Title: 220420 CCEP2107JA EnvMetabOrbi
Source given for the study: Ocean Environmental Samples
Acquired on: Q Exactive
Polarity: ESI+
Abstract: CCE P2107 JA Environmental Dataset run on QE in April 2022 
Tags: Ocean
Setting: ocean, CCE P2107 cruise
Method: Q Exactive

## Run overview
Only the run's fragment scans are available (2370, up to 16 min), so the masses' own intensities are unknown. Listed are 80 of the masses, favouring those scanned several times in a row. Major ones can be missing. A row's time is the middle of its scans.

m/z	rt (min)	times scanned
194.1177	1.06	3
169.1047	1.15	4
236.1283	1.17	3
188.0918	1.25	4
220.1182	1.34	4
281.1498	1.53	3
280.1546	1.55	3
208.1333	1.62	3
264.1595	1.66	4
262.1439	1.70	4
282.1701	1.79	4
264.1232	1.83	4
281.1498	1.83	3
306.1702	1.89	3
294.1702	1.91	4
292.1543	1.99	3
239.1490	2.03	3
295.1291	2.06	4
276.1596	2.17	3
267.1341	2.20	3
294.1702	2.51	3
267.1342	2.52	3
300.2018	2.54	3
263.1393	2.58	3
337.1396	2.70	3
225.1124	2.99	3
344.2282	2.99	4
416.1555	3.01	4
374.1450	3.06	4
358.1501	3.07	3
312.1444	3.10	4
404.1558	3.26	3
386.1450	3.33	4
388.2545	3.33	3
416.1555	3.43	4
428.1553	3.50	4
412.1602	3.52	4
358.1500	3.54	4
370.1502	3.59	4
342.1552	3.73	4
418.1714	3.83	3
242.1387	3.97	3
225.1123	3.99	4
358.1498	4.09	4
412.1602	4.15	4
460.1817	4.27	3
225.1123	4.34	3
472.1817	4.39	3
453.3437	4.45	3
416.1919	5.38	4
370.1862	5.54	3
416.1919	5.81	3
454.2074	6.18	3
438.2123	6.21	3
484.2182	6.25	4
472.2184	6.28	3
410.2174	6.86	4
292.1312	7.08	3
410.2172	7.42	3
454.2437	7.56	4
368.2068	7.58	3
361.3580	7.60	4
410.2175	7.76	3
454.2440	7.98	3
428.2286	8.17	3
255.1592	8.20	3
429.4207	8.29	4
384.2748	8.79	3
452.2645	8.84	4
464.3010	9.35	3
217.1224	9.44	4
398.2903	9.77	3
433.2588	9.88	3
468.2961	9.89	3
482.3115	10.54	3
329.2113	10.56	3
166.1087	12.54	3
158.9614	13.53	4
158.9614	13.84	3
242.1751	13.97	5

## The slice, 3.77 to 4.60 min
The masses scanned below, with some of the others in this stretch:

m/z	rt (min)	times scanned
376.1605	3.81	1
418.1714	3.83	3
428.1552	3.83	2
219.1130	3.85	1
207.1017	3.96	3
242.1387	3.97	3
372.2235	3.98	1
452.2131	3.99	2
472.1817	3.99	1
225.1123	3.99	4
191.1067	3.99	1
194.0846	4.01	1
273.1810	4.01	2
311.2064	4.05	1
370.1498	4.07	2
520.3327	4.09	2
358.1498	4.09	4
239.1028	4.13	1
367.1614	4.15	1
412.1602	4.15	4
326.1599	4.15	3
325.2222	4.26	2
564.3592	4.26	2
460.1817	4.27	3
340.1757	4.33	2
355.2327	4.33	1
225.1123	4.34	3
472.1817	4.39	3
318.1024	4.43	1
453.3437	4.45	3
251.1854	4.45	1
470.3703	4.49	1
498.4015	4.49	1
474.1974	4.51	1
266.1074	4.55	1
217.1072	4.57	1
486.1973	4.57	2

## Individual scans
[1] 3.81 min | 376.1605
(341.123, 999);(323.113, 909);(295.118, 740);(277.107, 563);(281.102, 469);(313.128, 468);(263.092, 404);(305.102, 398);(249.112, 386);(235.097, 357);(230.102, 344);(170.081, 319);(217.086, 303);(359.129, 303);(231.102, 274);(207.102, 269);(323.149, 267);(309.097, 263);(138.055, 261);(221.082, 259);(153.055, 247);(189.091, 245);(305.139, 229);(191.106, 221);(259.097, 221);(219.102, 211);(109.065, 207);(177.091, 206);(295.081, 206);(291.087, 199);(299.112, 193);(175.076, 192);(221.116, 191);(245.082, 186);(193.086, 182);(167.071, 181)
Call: Ion formula C16H26NO9+; adduct and structure open. (p = 1.00).
Peak formulas, by exact mass:
m/z 109.065 C7H9O+
m/z 153.055 C8H9O3+
m/z 167.071 C9H11O3+
m/z 170.081 C8H12NO3+
m/z 175.076 C11H11O2+
m/z 177.091 C11H13O2+
m/z 189.091 C12H13O2+
m/z 191.106 C12H15O2+
m/z 193.086 C11H13O3+
m/z 207.102 C12H15O3+
m/z 217.086 C13H13O3+
m/z 219.102 C13H15O3+
m/z 230.102 C10H16NO5+
m/z 231.102 C14H15O3+
m/z 235.097 C13H15O4+
m/z 245.082 C14H13O4+
m/z 249.112 C14H17O4+
m/z 259.097 C15H15O4+
m/z 263.092 C14H15O5+
m/z 277.107 C15H17O5+
m/z 281.102 C14H17O6+
m/z 291.087 C15H15O6+
m/z 295.081 C14H15O7+
m/z 295.118 C15H19O6+
m/z 299.112 C14H19O7+ (loss of C2H7NO2)
m/z 305.102 C16H17O6+
m/z 309.097 C15H17O7+
m/z 313.128 C15H21O7+ (loss of CH5NO2)
m/z 323.113 C16H19O7+ (loss of 2 H2O + NH3)
m/z 341.123 C16H21O8+ (loss of H2O + NH3)

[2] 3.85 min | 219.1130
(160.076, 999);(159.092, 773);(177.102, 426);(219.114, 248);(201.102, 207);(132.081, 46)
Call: Ion C12H15N2O2+, likely [M+H]+ of C12H14N2O2; structure open. (p = 1.00). Likely class: Indoles and derivatives.
Chance of each structure for C12H14N2O2 [M+H]+:
N-Acetylserotonin, CC(=O)NCCc1c[nH]c2ccc(O)cc12, p=11%
3a-acetoxyl-1,2,3,3a,8,8a-hexahydropyrrolo-[2,3-b]indol, CC(=O)OC12CCNC1Nc1ccccc12, p=3%
other, p=86%
Peak formulas, by exact mass:
m/z 132.081 C9H10N+ (loss of C3H5NO2)
m/z 159.092 C10H11N2+ (loss of C2H4O2)
m/z 160.076 C10H10NO+ (loss of C2H5NO)
m/z 177.102 C10H13N2O+ (loss of C2H2O)
m/z 201.102 C12H13N2O+ (loss of H2O)
m/z 219.114 C12H15N2O2+ (precursor)

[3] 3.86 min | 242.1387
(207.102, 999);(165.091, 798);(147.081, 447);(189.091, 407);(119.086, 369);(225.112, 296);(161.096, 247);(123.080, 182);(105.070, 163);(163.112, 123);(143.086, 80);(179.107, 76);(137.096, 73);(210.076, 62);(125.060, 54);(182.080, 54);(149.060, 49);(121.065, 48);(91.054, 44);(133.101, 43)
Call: Ion C12H20NO4+, likely [M+NH4]+ of C12H16O4; structure open. (p = 0.96).
Peak formulas, by exact mass:
m/z 91.054 C7H7+
m/z 105.070 C8H9+
m/z 119.086 C9H11+
m/z 121.065 C8H9O+
m/z 123.080 C8H11O+
m/z 125.060 C7H9O2+
m/z 133.101 C10H13+
m/z 137.096 C9H13O+
m/z 143.086 C11H11+
m/z 147.081 C10H11O+
m/z 149.060 C9H9O2+
m/z 161.096 C11H13O+
m/z 163.112 C11H15O+ (loss of CH5NO3)
m/z 165.091 C10H13O2+ (loss of C2H7NO2)
m/z 179.107 C11H15O2+ (loss of CH5NO2)
m/z 182.080 C9H12NO3+ (loss of C3H8O)
m/z 189.091 C12H13O2+ (loss of 2 H2O + NH3)
m/z 207.102 C12H15O3+ (loss of H2O + NH3)
m/z 225.112 C12H17O4+ (loss of NH3)

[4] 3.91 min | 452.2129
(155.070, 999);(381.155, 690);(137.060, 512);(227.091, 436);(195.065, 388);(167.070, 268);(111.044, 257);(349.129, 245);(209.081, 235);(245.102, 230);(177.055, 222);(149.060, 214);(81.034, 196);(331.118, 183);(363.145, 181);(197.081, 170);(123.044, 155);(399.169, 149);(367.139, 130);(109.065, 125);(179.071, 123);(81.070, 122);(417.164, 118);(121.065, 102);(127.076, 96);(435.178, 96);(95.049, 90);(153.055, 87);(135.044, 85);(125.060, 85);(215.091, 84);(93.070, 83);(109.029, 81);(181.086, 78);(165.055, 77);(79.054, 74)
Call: Ion C19H34NO11+, likely [M+NH4]+ of C19H30O11; structure open. (p = 1.00).
Peak formulas, by exact mass:
m/z 79.054 C6H7+
m/z 81.034 C5H5O+
m/z 81.070 C6H9+
m/z 93.070 C7H9+
m/z 95.049 C6H7O+
m/z 109.029 C6H5O2+
m/z 109.065 C7H9O+
m/z 111.044 C6H7O2+
m/z 121.065 C8H9O+
m/z 123.044 C7H7O2+
m/z 125.060 C7H9O2+
m/z 127.076 C7H11O2+
m/z 135.044 C8H7O2+
m/z 137.060 C8H9O2+
m/z 149.060 C9H9O2+
m/z 153.055 C8H9O3+
m/z 155.070 C8H11O3+
m/z 165.055 C9H9O3+
m/z 167.070 C9H11O3+
m/z 177.055 C10H9O3+
m/z 179.071 C10H11O3+
m/z 181.086 C10H13O3+
m/z 195.065 C10H11O4+
m/z 197.081 C10H13O4+
m/z 209.081 C11H13O4+
m/z 215.091 C10H15O5+
m/z 227.091 C11H15O5+
m/z 245.102 C11H17O6+
m/z 349.129 C18H21O7+
m/z 363.145 C19H23O7+
m/z 367.139 C18H23O8+
m/z 381.155 C19H25O8+

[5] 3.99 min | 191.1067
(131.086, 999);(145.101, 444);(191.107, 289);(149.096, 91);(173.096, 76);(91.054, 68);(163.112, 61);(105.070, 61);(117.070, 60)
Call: Ion formula C12H15O2+; adduct and structure open. (p = 1.00).
Peak formulas, by exact mass:
m/z 91.054 C7H7+
m/z 105.070 C8H9+ (loss of C4H6O2)
m/z 117.070 C9H9+ (loss of C3H6O2)
m/z 131.086 C10H11+ (loss of C2H4O2)
m/z 145.101 C11H13+ (loss of CH2O2)
m/z 149.096 C10H13O+ (loss of C2H2O)
m/z 163.112 C11H15O+ (loss of CO)
m/z 173.096 C12H13O+ (loss of H2O)
m/z 191.107 C12H15O2+ (precursor)

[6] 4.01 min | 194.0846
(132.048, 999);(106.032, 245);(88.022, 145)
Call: Ion C7H16NO3S+, likely [M+H]+ of C7H15NO3S; structure open. (p = 0.92). Likely class: Carboxylic acids and derivatives.
Peak formulas, by exact mass:
m/z 88.022 C3H6NS+
m/z 106.032 C3H8NOS+ (loss of C4H8O2)
m/z 132.048 C5H10NOS+ (loss of C2H6O2)

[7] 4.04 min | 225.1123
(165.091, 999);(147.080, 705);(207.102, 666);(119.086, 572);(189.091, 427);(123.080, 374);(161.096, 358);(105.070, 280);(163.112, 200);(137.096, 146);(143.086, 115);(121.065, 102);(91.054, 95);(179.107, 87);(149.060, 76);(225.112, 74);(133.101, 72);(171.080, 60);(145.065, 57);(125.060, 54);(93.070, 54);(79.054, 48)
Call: Comes out with scan 3, and the two masses fit one molecule, C12H16O4, as [M+NH4]+ there and [M+H]+ here. That would make the ion C12H17O4+.
Peak formulas, by exact mass:
m/z 79.054 C6H7+
m/z 91.054 C7H7+
m/z 93.070 C7H9+
m/z 105.070 C8H9+
m/z 119.086 C9H11+
m/z 121.065 C8H9O+
m/z 123.080 C8H11O+
m/z 125.060 C7H9O2+
m/z 133.101 C10H13+ (loss of C2H4O4)
m/z 137.096 C9H13O+ (loss of C3H4O3)
m/z 143.086 C11H11+
m/z 145.065 C10H9O+
m/z 147.080 C10H11O+ (loss of C2H6O3)
m/z 149.060 C9H9O2+ (loss of C3H8O2)
m/z 161.096 C11H13O+ (loss of CH2O2 + H2O)
m/z 163.112 C11H15O+ (loss of CH2O3)
m/z 165.091 C10H13O2+ (loss of C2H4O2)
m/z 171.080 C12H11O+ (loss of 3 H2O)
m/z 179.107 C11H15O2+ (loss of CH2O2)
m/z 189.091 C12H13O2+ (loss of 2 H2O)
m/z 207.102 C12H15O3+ (loss of H2O)
m/z 225.112 C12H17O4+ (precursor)

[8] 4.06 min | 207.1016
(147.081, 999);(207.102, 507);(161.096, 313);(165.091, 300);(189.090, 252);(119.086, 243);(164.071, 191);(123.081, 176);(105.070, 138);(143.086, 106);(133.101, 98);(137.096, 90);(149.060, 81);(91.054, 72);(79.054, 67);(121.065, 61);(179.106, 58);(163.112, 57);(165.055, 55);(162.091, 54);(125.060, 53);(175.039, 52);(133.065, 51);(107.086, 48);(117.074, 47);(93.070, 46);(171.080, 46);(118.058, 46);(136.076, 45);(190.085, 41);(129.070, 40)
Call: Ion formula C12H15O3+; adduct and structure open. (p = 1.00).
Peak formulas, by exact mass:
m/z 79.054 C6H7+
m/z 91.054 C7H7+
m/z 93.070 C7H9+
m/z 105.070 C8H9+
m/z 107.086 C8H11+
m/z 119.086 C9H11+ (loss of C3H4O3)
m/z 121.065 C8H9O+ (loss of C4H6O2)
m/z 123.081 C8H11O+ (loss of C4H4O2)
m/z 125.060 C7H9O2+ (loss of C5H6O)
m/z 129.070 C10H9+ (loss of C2H6O3)
m/z 133.065 C9H9O+ (loss of C3H6O2)
m/z 133.101 C10H13+ (loss of C2H2O3)
m/z 137.096 C9H13O+ (loss of C3H2O2)
m/z 143.086 C11H11+ (loss of CH2O2 + H2O)
m/z 147.081 C10H11O+ (loss of C2H4O2)
m/z 149.060 C9H9O2+ (loss of C3H6O)
m/z 161.096 C11H13O+ (loss of CH2O2)
m/z 163.112 C11H15O+ (loss of CO2)
m/z 165.055 C9H9O3+ (loss of C3H6)
m/z 165.091 C10H13O2+ (loss of C2H2O)
m/z 171.080 C12H11O+ (loss of 2 H2O)
m/z 179.106 C11H15O2+ (loss of CO)
m/z 189.090 C12H13O2+ (loss of H2O)
m/z 207.102 C12H15O3+ (precursor)

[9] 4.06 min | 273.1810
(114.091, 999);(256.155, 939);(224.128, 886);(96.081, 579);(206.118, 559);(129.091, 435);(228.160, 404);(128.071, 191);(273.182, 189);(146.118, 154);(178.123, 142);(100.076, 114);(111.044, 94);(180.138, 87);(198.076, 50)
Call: Ion C13H25N2O4+, likely [M+H]+ of C13H24N2O4; structure open. (p = 0.97). Likely class: Fatty Acyls.
Chance of each structure for C13H24N2O4 [M+H]+:
COC(=O)CCCCCNC(=O)CCCCC(N)=O (in silico), p=19%
other, p=81%
Peak formulas, by exact mass:
m/z 96.081 C6H10N+
m/z 100.076 C5H10NO+
m/z 111.044 C6H7O2+
m/z 114.091 C6H12NO+
m/z 128.071 C6H10NO2+
m/z 129.091 C7H13O2+
m/z 146.118 C7H16NO2+
m/z 178.123 C11H16NO+
m/z 180.138 C11H18NO+ (loss of C2H7NO3)
m/z 206.118 C12H16NO2+
m/z 224.128 C12H18NO3+
m/z 228.160 C12H22NO3+ (loss of CH3NO)
m/z 256.155 C13H22NO4+ (loss of NH3)
m/z 273.182 C13H25N2O4+ (precursor)

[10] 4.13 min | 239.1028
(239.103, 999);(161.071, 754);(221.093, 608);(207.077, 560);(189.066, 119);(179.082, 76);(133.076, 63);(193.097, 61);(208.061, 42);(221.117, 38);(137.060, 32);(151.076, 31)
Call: Ion C11H15N2O4+, likely [M+H]+ of C11H14N2O4; structure open. (p = 0.99).
Chance of each structure for C11H14N2O4 [M+H]+:
3-[5-(3-methoxy-3-oxopropyl)pyrazin-2-yl]propanoic acid, COC(=O)CCc1cnc(CCC(=O)O)cn1, p=18%
other, p=82%
Peak formulas, by exact mass:
m/z 133.076 C8H9N2+
m/z 137.060 C8H9O2+
m/z 151.076 C9H11O2+ (loss of C2H4N2O2)
m/z 161.071 C9H9N2O+ (loss of C2H6O3)
m/z 179.082 C9H11N2O2+ (loss of C2H4O2)
m/z 189.066 C10H9N2O2+
m/z 193.097 C10H13N2O2+ (loss of CH2O2)
m/z 207.077 C10H11N2O3+ (loss of CH4O)
m/z 208.061 C10H10NO4+ (loss of CH5N)
m/z 221.093 C11H13N2O3+ (loss of H2O)
m/z 239.103 C11H15N2O4+ (precursor)

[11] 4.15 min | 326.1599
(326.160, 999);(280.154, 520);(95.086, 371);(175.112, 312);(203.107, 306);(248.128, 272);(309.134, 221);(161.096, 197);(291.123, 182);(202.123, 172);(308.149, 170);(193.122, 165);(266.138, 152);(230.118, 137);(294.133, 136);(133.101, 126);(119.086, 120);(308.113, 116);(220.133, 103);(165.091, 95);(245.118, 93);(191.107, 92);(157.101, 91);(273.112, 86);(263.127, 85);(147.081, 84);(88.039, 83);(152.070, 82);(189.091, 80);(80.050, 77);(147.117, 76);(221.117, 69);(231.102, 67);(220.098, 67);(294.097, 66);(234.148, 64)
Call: Level 3: related to the [M+H]+ ion of 3-Pyrrolidineacetic acid, 2-carboxy-4-[(1Z,3E,5R)-5-carboxy-1-methyl-1,3-hexadien-1-yl]-, (2S,3S,4S)-, CC(=CC=CC(C)C(=O)O)C1CNC(C(=O)O)C1CC(=O)O, with +CH2 (+14.0157 Da). (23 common, 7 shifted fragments) Likely C16H23NO6, observed as [M+H]+. The link is tentative.
Peak formulas, by exact mass:
m/z 80.050 C5H6N+
m/z 88.039 C3H6NO2+
m/z 95.086 C7H11+
m/z 119.086 C9H11+
m/z 133.101 C10H13+
m/z 147.081 C10H11O+
m/z 147.117 C11H15+
m/z 152.070 C8H10NO2+
m/z 157.101 C12H13+
m/z 161.096 C11H13O+
m/z 165.091 C10H13O2+
m/z 175.112 C12H15O+
m/z 189.091 C12H13O2+
m/z 191.107 C12H15O2+
m/z 193.122 C12H17O2+
m/z 202.123 C13H16NO+
m/z 203.107 C13H15O2+
m/z 220.133 C13H18NO2+
m/z 221.117 C13H17O3+
m/z 230.118 C14H16NO2+
m/z 231.102 C14H15O3+
m/z 234.148 C14H20NO2+ (loss of C2H4O4)
m/z 245.118 C15H17O3+
m/z 248.128 C14H18NO3+ (loss of C2H6O3)
m/z 266.138 C14H20NO4+ (loss of C2H4O2)
m/z 280.154 C15H22NO4+ (loss of CH2O2)
m/z 294.133 C15H20NO5+ (loss of CH4O)
m/z 308.149 C16H22NO5+ (loss of H2O)
m/z 326.160 C16H24NO6+ (precursor)

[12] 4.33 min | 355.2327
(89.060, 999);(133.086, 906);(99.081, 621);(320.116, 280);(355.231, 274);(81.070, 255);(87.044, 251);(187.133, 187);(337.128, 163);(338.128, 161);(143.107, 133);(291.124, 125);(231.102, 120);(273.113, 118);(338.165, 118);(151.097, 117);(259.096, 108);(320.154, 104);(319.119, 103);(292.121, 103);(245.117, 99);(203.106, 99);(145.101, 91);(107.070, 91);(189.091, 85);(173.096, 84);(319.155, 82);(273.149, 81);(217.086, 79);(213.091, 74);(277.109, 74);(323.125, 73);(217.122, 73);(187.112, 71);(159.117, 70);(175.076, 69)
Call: Ion C16H35O8+, likely [M+H]+ of C16H34O8; structure open. (p = 0.95).
Peak formulas, by exact mass:
m/z 81.070 C6H9+
m/z 87.044 C4H7O2+
m/z 89.060 C4H9O2+
m/z 99.081 C6H11O+
m/z 107.070 C4H11O3+
m/z 133.086 C6H13O3+
m/z 143.107 C8H15O2+
m/z 145.101 C11H13+
m/z 151.097 C6H15O4+
m/z 159.117 C12H15+
m/z 173.096 C12H13O+
m/z 175.076 C11H11O2+
m/z 187.112 C13H15O+
m/z 187.133 C10H19O3+
m/z 189.091 C12H13O2+
m/z 355.231 C16H35O8+ (precursor)

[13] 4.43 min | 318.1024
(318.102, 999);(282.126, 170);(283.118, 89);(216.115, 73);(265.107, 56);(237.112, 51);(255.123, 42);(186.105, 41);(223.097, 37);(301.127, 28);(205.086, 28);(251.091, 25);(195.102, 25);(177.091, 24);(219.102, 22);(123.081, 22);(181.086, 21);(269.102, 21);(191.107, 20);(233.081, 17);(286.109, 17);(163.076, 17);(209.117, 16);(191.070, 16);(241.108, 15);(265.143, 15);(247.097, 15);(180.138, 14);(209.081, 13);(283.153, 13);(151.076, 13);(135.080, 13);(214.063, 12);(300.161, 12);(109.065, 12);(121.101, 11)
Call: Losses from the precursor: HCl to 282.126. By mass alone: 151.076 C9H11O2+, 135.080 C9H11O+, 123.081 C8H11O+, 121.101 C9H13+, 109.065 C7H9O+.

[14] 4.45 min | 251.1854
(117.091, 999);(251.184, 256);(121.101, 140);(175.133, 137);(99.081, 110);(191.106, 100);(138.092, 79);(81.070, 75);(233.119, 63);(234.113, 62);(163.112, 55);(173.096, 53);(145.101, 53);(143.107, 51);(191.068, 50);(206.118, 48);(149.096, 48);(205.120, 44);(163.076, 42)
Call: Ion C12H27O5+, likely [M+H]+ of C12H26O5; structure open. (p = 0.99). Likely class: Organooxygen compounds.
Peak formulas, by exact mass:
m/z 81.070 C6H9+
m/z 99.081 C6H11O+
m/z 117.091 C6H13O2+
m/z 121.101 C9H13+
m/z 149.096 C10H13O+
m/z 163.112 C11H15O+
m/z 175.133 C9H19O3+ (loss of C3H8O2)
m/z 251.184 C12H27O5+ (precursor)

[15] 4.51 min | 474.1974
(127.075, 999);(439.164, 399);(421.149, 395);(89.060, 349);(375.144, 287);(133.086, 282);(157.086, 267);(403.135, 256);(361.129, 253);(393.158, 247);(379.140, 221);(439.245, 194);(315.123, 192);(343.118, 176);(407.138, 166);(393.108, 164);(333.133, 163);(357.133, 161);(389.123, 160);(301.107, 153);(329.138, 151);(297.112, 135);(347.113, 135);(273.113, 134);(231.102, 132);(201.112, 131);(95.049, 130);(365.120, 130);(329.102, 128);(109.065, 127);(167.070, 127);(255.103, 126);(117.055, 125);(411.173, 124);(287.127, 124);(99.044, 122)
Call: Ion C21H32NO11+, likely [M+NH4]+ of C21H28O11; structure open. (p = 0.92).
Peak formulas, by exact mass:
m/z 89.060 C4H9O2+
m/z 95.049 C6H7O+
m/z 99.044 C5H7O2+
m/z 109.065 C7H9O+
m/z 117.055 C5H9O3+
m/z 127.075 C7H11O2+
m/z 133.086 C6H13O3+
m/z 157.086 C8H13O3+
m/z 167.070 C9H11O3+
m/z 201.112 C10H17O4+
m/z 231.102 C14H15O3+
m/z 297.112 C18H17O4+
m/z 315.123 C18H19O5+
m/z 329.102 C18H17O6+
m/z 329.138 C19H21O5+
m/z 333.133 C18H21O6+
m/z 343.118 C19H19O6+
m/z 347.113 C18H19O7+
m/z 357.133 C20H21O6+
m/z 361.129 C19H21O7+
m/z 375.144 C20H23O7+
m/z 389.123 C20H21O8+
m/z 421.149 C21H25O9+ (loss of 2 H2O + NH3)

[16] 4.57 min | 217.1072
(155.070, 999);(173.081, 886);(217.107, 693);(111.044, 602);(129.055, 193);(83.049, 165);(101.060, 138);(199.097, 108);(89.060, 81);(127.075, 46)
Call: Ion formula C10H17O5+; adduct and structure open. (p = 0.99).
Peak formulas, by exact mass:
m/z 83.049 C5H7O+
m/z 89.060 C4H9O2+
m/z 101.060 C5H9O2+
m/z 111.044 C6H7O2+
m/z 127.075 C7H11O2+ (loss of C3H6O3)
m/z 129.055 C6H9O3+ (loss of C4H8O2)
m/z 155.070 C8H11O3+ (loss of C2H6O2)
m/z 173.081 C8H13O4+ (loss of C2H4O)
m/z 199.097 C10H15O4+ (loss of H2O)
m/z 217.107 C10H17O5+ (precursor)

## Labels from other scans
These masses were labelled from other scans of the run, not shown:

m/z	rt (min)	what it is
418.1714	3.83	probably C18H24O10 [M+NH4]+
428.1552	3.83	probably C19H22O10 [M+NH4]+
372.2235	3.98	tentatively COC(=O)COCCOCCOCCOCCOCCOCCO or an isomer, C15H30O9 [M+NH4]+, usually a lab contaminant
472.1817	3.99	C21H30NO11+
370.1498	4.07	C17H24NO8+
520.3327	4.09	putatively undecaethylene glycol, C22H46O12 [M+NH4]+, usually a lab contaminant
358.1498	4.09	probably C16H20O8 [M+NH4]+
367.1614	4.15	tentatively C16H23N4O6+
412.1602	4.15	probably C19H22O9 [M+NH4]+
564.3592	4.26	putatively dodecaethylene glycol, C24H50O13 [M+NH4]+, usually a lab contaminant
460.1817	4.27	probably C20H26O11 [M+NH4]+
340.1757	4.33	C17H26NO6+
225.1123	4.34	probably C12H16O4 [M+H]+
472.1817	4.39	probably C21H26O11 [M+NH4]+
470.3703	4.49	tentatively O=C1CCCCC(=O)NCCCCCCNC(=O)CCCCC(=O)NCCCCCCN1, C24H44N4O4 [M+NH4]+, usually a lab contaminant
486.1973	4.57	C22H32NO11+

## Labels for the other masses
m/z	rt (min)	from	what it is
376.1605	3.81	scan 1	C16H26NO9+
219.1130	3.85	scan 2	probably C12H14N2O2 [M+H]+
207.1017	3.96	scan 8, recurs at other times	C12H15O3+ (perhaps background, or a peak's tail)
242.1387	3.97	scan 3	probably C12H16O4 [M+NH4]+
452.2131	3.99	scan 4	probably C19H30O11 [M+NH4]+
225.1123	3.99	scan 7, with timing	probably [M+H]+ of the molecule that gives 242.1387 (C12H16O4)
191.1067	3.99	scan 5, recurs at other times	C12H15O2+ (perhaps background, or a peak's tail)
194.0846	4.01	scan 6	probably C7H15NO3S [M+H]+
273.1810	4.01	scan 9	probably C13H24N2O4 [M+H]+
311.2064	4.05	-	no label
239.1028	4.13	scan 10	probably C11H14N2O4 [M+H]+
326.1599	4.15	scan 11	probably C16H23NO6 [M+H]+
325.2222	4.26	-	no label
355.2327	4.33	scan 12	probably C16H34O8 [M+H]+
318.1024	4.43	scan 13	no label
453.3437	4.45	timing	probably [M+H]+ of the molecule that gives 470.3703 (tentatively O=C1CCCCC(=O)NCCCCCCNC(=O)CCCCC(=O)NCCCCCCN1), usually a lab contaminant
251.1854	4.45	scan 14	probably C12H26O5 [M+H]+
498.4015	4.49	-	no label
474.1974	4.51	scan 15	probably C21H28O11 [M+NH4]+
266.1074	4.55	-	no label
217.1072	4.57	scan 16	C10H17O5+

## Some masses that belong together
- At 3.97 min, 2 masses probably come from one molecule, C12H16O4: 242.1387 [M+NH4]+ and 225.1123 [M+H]+.
- At 4.49 min, 2 masses probably come from one molecule, tentatively O=C1CCCCC(=O)NCCCCCCNC(=O)CCCCC(=O)NCCCCCCN1 (C24H44N4O4), usually a lab contaminant: 470.3703 [M+NH4]+ and 453.3437 [M+H]+.